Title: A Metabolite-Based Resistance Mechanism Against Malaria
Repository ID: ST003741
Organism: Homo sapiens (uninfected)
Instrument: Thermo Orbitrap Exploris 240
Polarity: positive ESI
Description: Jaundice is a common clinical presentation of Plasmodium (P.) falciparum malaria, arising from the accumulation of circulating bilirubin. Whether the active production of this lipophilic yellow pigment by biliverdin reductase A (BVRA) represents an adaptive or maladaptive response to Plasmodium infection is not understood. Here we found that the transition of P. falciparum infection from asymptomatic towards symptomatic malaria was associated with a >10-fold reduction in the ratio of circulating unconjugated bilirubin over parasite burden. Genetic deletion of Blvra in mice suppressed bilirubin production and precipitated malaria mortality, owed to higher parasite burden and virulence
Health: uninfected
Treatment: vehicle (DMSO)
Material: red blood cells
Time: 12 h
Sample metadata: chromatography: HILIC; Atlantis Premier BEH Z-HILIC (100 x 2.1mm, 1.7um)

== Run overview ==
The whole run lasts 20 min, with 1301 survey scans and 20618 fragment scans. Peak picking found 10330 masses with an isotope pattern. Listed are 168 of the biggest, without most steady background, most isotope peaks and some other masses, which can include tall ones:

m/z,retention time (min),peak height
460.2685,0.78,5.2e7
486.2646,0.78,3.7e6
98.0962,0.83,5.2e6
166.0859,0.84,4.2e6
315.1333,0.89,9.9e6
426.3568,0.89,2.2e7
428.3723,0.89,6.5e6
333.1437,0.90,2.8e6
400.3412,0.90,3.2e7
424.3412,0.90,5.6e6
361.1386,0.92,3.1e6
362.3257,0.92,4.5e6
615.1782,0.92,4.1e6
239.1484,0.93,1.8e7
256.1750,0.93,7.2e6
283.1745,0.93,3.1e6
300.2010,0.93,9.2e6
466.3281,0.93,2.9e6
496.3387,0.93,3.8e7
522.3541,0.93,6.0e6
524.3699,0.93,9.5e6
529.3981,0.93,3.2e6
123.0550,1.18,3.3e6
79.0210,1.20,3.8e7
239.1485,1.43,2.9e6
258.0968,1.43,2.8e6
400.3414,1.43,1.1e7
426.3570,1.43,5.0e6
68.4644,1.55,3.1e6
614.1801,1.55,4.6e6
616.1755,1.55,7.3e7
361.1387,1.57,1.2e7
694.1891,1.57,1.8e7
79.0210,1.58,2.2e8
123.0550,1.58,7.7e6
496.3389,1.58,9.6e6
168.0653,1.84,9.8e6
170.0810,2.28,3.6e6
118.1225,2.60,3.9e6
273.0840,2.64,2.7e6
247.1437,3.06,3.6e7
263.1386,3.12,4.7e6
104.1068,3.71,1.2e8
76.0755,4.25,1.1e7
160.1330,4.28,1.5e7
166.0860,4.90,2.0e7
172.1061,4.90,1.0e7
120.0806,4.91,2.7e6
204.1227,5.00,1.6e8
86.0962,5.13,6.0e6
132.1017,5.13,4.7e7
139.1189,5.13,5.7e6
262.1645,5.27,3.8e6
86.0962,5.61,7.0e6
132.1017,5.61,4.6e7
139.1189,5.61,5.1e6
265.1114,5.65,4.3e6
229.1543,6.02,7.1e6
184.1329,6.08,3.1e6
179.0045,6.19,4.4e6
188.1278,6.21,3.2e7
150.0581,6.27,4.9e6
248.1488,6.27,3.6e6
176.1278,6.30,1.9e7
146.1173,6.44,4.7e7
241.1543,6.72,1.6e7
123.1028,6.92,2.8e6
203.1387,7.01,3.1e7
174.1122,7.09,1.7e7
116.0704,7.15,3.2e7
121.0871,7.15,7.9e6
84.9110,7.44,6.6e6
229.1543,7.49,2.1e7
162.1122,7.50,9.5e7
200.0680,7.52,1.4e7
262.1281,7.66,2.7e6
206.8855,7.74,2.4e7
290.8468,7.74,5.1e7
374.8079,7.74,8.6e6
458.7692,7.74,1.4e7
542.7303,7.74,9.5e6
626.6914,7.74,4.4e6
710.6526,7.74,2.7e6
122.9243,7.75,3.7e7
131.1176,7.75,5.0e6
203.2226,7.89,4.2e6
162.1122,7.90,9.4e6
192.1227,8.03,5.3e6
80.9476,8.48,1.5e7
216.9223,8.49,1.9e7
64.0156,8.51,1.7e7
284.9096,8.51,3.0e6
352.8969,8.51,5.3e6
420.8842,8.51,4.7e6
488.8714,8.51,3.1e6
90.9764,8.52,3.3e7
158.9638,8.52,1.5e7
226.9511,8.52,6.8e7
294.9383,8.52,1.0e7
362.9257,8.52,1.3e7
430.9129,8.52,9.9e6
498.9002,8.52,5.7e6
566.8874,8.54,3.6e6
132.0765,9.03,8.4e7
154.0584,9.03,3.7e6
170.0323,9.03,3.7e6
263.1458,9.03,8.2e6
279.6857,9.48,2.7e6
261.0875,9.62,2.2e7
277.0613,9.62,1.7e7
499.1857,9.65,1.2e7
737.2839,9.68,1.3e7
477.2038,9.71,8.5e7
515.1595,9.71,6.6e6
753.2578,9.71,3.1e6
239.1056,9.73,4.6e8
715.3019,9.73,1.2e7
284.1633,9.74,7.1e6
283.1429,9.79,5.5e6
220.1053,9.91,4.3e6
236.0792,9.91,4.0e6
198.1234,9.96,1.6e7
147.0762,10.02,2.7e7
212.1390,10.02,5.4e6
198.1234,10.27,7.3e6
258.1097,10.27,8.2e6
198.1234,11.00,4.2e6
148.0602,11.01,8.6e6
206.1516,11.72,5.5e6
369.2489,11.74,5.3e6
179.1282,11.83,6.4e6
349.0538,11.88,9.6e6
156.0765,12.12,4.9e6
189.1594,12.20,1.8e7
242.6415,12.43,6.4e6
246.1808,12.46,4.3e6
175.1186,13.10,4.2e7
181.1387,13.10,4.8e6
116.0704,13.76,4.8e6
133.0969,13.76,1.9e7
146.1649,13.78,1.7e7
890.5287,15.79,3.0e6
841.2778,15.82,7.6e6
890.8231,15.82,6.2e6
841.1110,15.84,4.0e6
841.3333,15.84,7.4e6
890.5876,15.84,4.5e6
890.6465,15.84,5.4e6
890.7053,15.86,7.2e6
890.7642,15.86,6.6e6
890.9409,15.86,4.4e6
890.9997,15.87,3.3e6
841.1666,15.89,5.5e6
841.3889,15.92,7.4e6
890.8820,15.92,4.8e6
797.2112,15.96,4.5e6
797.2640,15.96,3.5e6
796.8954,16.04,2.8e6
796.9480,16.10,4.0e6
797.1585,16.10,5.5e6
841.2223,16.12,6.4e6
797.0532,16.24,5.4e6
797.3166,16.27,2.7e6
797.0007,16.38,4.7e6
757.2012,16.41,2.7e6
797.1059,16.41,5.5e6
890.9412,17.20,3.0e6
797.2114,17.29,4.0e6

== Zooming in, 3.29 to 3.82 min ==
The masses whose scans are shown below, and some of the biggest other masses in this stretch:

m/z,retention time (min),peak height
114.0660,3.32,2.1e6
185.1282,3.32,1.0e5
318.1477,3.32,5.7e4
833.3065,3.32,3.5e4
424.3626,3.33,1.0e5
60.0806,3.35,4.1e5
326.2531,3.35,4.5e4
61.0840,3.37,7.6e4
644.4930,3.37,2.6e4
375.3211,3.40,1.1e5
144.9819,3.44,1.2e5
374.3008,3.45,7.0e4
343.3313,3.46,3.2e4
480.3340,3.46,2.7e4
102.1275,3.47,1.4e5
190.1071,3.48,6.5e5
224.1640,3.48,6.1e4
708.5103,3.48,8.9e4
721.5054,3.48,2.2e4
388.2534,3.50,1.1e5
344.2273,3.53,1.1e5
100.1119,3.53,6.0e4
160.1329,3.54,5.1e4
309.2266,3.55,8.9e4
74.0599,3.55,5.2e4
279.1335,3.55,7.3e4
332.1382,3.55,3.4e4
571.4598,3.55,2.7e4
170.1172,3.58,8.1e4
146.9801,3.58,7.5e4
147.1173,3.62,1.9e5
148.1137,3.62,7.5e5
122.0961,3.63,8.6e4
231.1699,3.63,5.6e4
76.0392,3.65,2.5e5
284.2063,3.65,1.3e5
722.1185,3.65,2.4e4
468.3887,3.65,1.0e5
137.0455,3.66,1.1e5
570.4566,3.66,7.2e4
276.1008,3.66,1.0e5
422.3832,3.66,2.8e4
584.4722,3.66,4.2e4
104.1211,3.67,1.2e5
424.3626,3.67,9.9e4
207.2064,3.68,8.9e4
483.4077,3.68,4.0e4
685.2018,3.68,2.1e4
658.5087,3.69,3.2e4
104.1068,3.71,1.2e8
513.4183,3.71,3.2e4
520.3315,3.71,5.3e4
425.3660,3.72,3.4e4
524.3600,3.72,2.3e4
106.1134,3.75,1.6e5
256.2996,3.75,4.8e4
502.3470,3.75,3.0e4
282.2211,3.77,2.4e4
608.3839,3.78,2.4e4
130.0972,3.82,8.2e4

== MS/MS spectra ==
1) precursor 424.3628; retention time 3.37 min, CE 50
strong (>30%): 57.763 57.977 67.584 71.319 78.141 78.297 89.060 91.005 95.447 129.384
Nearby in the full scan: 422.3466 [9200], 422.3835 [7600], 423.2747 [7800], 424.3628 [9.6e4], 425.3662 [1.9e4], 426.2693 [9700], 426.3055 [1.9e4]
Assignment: Best ion formula, uncertain: C22H50NO6+. A better scan would help confirm this. Much of the strong signal is not assigned to this ion.

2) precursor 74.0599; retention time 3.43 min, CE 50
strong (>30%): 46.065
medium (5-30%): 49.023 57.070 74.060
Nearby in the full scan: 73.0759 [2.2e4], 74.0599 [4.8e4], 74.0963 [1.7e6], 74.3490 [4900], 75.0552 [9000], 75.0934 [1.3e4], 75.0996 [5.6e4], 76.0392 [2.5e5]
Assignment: C3H8NO+; most likely C3H7NO as [M+H]+. No structure assigned. The spectrum may be mixed.
Peaks: m/z 74.060 precursor; m/z 46.065 C2H8N+ (CO lost)
Structure candidates for C3H7NO [M+H]+, most likely first: Dimethylformamide, CN(C)C=O (38%); N-Methylacetamide, CNC(C)=O (9%); 2-methyloxiran-2-amine, CC1(N)CO1 (8%); none of these (45%)

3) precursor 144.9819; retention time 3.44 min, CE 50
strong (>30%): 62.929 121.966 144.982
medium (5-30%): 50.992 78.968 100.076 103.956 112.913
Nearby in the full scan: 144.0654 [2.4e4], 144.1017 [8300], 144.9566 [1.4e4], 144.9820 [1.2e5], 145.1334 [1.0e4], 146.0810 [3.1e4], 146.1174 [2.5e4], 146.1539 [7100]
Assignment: Reads as inorganic or metal-containing ion. A better scan would help confirm this.

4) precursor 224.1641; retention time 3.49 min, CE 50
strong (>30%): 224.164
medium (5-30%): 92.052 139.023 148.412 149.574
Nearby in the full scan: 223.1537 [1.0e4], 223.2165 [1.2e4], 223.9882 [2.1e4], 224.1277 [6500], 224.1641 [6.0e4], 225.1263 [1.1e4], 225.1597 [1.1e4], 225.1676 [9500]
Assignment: Best ion formula, uncertain: C13H22NO2+. A better scan would help confirm this.

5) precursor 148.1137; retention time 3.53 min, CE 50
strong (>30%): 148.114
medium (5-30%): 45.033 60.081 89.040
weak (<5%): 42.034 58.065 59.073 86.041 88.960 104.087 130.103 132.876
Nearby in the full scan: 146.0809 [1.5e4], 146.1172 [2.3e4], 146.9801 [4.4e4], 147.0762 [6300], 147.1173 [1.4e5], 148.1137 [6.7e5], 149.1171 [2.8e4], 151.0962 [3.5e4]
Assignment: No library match. No confident formula. Precursor loses C3H9N to 89.040. By mass alone: 60.081 C3H10N+, 58.065 C3H8N+, 42.034 C2H4N+.

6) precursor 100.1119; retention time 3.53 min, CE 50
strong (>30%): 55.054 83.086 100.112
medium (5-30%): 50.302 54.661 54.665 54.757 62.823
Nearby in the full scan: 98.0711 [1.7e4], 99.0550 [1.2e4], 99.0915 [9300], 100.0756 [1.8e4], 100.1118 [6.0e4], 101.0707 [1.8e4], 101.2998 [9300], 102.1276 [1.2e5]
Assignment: The ion is C6H14N+.

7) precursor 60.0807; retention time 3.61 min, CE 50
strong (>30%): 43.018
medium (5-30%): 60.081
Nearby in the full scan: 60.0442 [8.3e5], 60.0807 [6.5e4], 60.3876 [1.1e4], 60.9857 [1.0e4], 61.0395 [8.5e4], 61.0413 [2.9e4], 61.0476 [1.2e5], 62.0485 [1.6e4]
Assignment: Best ion formula, uncertain: C3H10N+. Possibly formed in the source. The spectrum may be mixed.

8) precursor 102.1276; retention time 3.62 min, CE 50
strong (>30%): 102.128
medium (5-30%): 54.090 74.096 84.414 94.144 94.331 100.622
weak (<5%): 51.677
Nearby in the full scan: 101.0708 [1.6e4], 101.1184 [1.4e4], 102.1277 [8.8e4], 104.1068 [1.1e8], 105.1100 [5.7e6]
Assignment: The ion is C6H16N+. A better scan would help confirm this.

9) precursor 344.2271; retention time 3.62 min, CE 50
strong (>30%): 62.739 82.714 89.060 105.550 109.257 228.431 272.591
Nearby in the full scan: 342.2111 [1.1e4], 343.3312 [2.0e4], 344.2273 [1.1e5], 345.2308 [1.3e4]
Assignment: Best ion formula, uncertain: C14H34NO8+. A better scan would help confirm this. Much of the strong signal is not assigned to this ion.

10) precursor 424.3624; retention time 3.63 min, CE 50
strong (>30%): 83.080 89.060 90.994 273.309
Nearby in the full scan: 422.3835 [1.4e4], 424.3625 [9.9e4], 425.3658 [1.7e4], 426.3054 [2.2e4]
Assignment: [M+NH4]+ of C22H46O6; a weak lead is Laureth-5, CCCCCCCCCCCCOCCOCCOCCOCCOCCO or something close to it.

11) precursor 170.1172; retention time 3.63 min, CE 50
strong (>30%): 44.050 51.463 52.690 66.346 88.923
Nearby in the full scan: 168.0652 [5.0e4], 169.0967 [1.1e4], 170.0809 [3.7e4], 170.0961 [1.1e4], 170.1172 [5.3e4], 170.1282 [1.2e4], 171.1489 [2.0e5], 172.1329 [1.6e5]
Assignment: The ion is C9H16NO2+. A better scan would help confirm this. Much of the strong signal is not assigned to this ion. The spectrum may be mixed.

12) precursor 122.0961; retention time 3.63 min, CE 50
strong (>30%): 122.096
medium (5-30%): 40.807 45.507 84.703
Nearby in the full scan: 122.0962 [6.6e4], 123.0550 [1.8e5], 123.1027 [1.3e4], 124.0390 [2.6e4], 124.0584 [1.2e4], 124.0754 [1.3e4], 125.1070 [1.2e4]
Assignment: The ion is C8H12N+. A better scan would help confirm this.

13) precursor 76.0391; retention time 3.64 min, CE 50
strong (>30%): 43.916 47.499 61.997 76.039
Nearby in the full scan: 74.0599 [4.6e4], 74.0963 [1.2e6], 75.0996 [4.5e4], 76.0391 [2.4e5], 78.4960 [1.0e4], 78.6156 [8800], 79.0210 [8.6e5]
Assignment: Best ion formula, uncertain: C2H6NO2+. A better scan would help confirm this. Much of the strong signal is not assigned to this ion.

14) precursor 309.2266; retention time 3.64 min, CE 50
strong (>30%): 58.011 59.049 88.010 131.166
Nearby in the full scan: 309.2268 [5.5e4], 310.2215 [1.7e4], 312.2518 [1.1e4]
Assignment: C15H33O6+; most likely C15H32O6 as [M+H]+. No structure assigned. Much of the strong signal is not assigned to this ion.

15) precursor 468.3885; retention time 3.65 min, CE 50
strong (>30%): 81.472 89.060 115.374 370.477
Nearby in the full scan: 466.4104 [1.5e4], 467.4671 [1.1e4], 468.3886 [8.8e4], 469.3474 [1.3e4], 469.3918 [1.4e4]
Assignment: Best ion formula, uncertain: C24H54NO7+. A better scan would help confirm this. Much of the strong signal is not assigned to this ion.

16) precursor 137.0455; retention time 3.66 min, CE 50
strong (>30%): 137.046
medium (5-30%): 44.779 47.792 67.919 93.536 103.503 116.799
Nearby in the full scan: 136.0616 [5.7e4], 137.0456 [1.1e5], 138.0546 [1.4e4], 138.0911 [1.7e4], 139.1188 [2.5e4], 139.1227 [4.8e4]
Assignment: The ion is C5H5N4O+. A better scan would help confirm this.

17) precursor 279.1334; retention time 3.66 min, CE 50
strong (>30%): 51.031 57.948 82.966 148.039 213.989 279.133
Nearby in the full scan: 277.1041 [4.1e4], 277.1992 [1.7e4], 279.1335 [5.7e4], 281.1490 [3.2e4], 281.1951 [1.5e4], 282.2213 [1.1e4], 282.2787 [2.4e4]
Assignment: Best ion formula, uncertain: C14H19N2O4+. A better scan would help confirm this.

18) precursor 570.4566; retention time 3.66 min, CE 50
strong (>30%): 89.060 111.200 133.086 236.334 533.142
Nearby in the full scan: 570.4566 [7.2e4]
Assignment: Best ion formula, uncertain: C29H64NO9+. Much of the strong signal is not assigned to this ion.

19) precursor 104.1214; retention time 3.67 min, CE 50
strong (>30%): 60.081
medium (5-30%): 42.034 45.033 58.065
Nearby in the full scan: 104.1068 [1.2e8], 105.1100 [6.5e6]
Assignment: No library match. No confident formula. The spectrum may be mixed.

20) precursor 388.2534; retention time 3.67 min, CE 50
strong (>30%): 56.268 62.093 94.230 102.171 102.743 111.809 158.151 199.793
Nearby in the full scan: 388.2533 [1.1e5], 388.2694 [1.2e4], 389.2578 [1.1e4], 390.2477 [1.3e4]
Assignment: Best ion formula, uncertain: C16H38NO9+. A better scan would help confirm this. Much of the strong signal is not assigned to this ion.

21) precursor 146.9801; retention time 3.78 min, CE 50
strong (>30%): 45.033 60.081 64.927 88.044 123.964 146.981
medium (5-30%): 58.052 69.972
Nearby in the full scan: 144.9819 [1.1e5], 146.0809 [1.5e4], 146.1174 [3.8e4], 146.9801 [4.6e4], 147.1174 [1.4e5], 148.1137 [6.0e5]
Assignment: Reads as inorganic or metal-containing ion. A better scan would help confirm this. The spectrum may be mixed.

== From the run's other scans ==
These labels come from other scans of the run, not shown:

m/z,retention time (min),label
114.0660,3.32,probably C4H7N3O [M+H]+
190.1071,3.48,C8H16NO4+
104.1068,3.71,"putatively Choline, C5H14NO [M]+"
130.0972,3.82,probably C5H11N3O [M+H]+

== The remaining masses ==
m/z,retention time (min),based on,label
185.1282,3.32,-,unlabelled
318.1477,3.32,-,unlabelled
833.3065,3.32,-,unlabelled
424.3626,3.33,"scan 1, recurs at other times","tentatively C22H50NO6+ (the spectrum may be mixed) (perhaps background, or a peak's tail)"
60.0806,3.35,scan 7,tentatively C3H10N+ (the spectrum may be mixed)
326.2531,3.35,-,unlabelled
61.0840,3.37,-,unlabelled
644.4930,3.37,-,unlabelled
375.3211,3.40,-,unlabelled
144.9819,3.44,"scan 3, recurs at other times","probably an inorganic or metal-containing ion (perhaps background, or a peak's tail)"
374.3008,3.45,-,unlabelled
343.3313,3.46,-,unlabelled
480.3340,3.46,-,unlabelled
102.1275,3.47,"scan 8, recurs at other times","probably C6H16N+ (perhaps background, or a peak's tail)"
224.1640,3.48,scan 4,tentatively C13H22NO2+
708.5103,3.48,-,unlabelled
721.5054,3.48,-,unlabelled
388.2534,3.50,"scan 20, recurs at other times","tentatively C16H38NO9+ (the spectrum may be mixed) (perhaps background, or a peak's tail)"
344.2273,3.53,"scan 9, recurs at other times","tentatively C14H34NO8+ (the spectrum may be mixed) (perhaps background, or a peak's tail)"
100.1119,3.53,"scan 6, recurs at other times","probably C6H14N+ (perhaps background, or a peak's tail)"
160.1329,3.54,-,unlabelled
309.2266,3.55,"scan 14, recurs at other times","probably C15H32O6 [M+H]+ (the spectrum may be mixed) (perhaps background, or a peak's tail)"
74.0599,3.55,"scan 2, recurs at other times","probably C3H7NO [M+H]+ (the spectrum may be mixed) (perhaps background, or a peak's tail)"
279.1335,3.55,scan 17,tentatively C14H19N2O4+
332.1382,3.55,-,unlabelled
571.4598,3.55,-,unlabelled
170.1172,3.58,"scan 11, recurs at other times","probably C9H16NO2+ (the spectrum may be mixed) (perhaps background, or a peak's tail)"
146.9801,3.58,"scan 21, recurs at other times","probably an inorganic or metal-containing ion (perhaps background, or a peak's tail)"
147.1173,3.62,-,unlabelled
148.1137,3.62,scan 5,unlabelled
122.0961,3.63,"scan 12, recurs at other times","probably C8H12N+ (perhaps background, or a peak's tail)"
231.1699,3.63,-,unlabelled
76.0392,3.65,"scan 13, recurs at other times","tentatively C2H6NO2+ (the spectrum may be mixed) (perhaps background, or a peak's tail)"
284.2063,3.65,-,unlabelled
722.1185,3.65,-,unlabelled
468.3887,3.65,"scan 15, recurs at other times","tentatively C24H54NO7+ (the spectrum may be mixed) (perhaps background, or a peak's tail)"
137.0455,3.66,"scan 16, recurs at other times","probably C5H5N4O+ (perhaps background, or a peak's tail)"
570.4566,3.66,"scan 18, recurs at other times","tentatively C29H64NO9+ (the spectrum may be mixed) (perhaps background, or a peak's tail)"
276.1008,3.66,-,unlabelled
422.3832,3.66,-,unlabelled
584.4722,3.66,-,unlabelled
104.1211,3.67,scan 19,unlabelled
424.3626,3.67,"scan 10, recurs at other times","tentatively Laureth-5 or an isomer, C22H46O6 [M+NH4]+, usually a lab contaminant (perhaps background, or a peak's tail)"
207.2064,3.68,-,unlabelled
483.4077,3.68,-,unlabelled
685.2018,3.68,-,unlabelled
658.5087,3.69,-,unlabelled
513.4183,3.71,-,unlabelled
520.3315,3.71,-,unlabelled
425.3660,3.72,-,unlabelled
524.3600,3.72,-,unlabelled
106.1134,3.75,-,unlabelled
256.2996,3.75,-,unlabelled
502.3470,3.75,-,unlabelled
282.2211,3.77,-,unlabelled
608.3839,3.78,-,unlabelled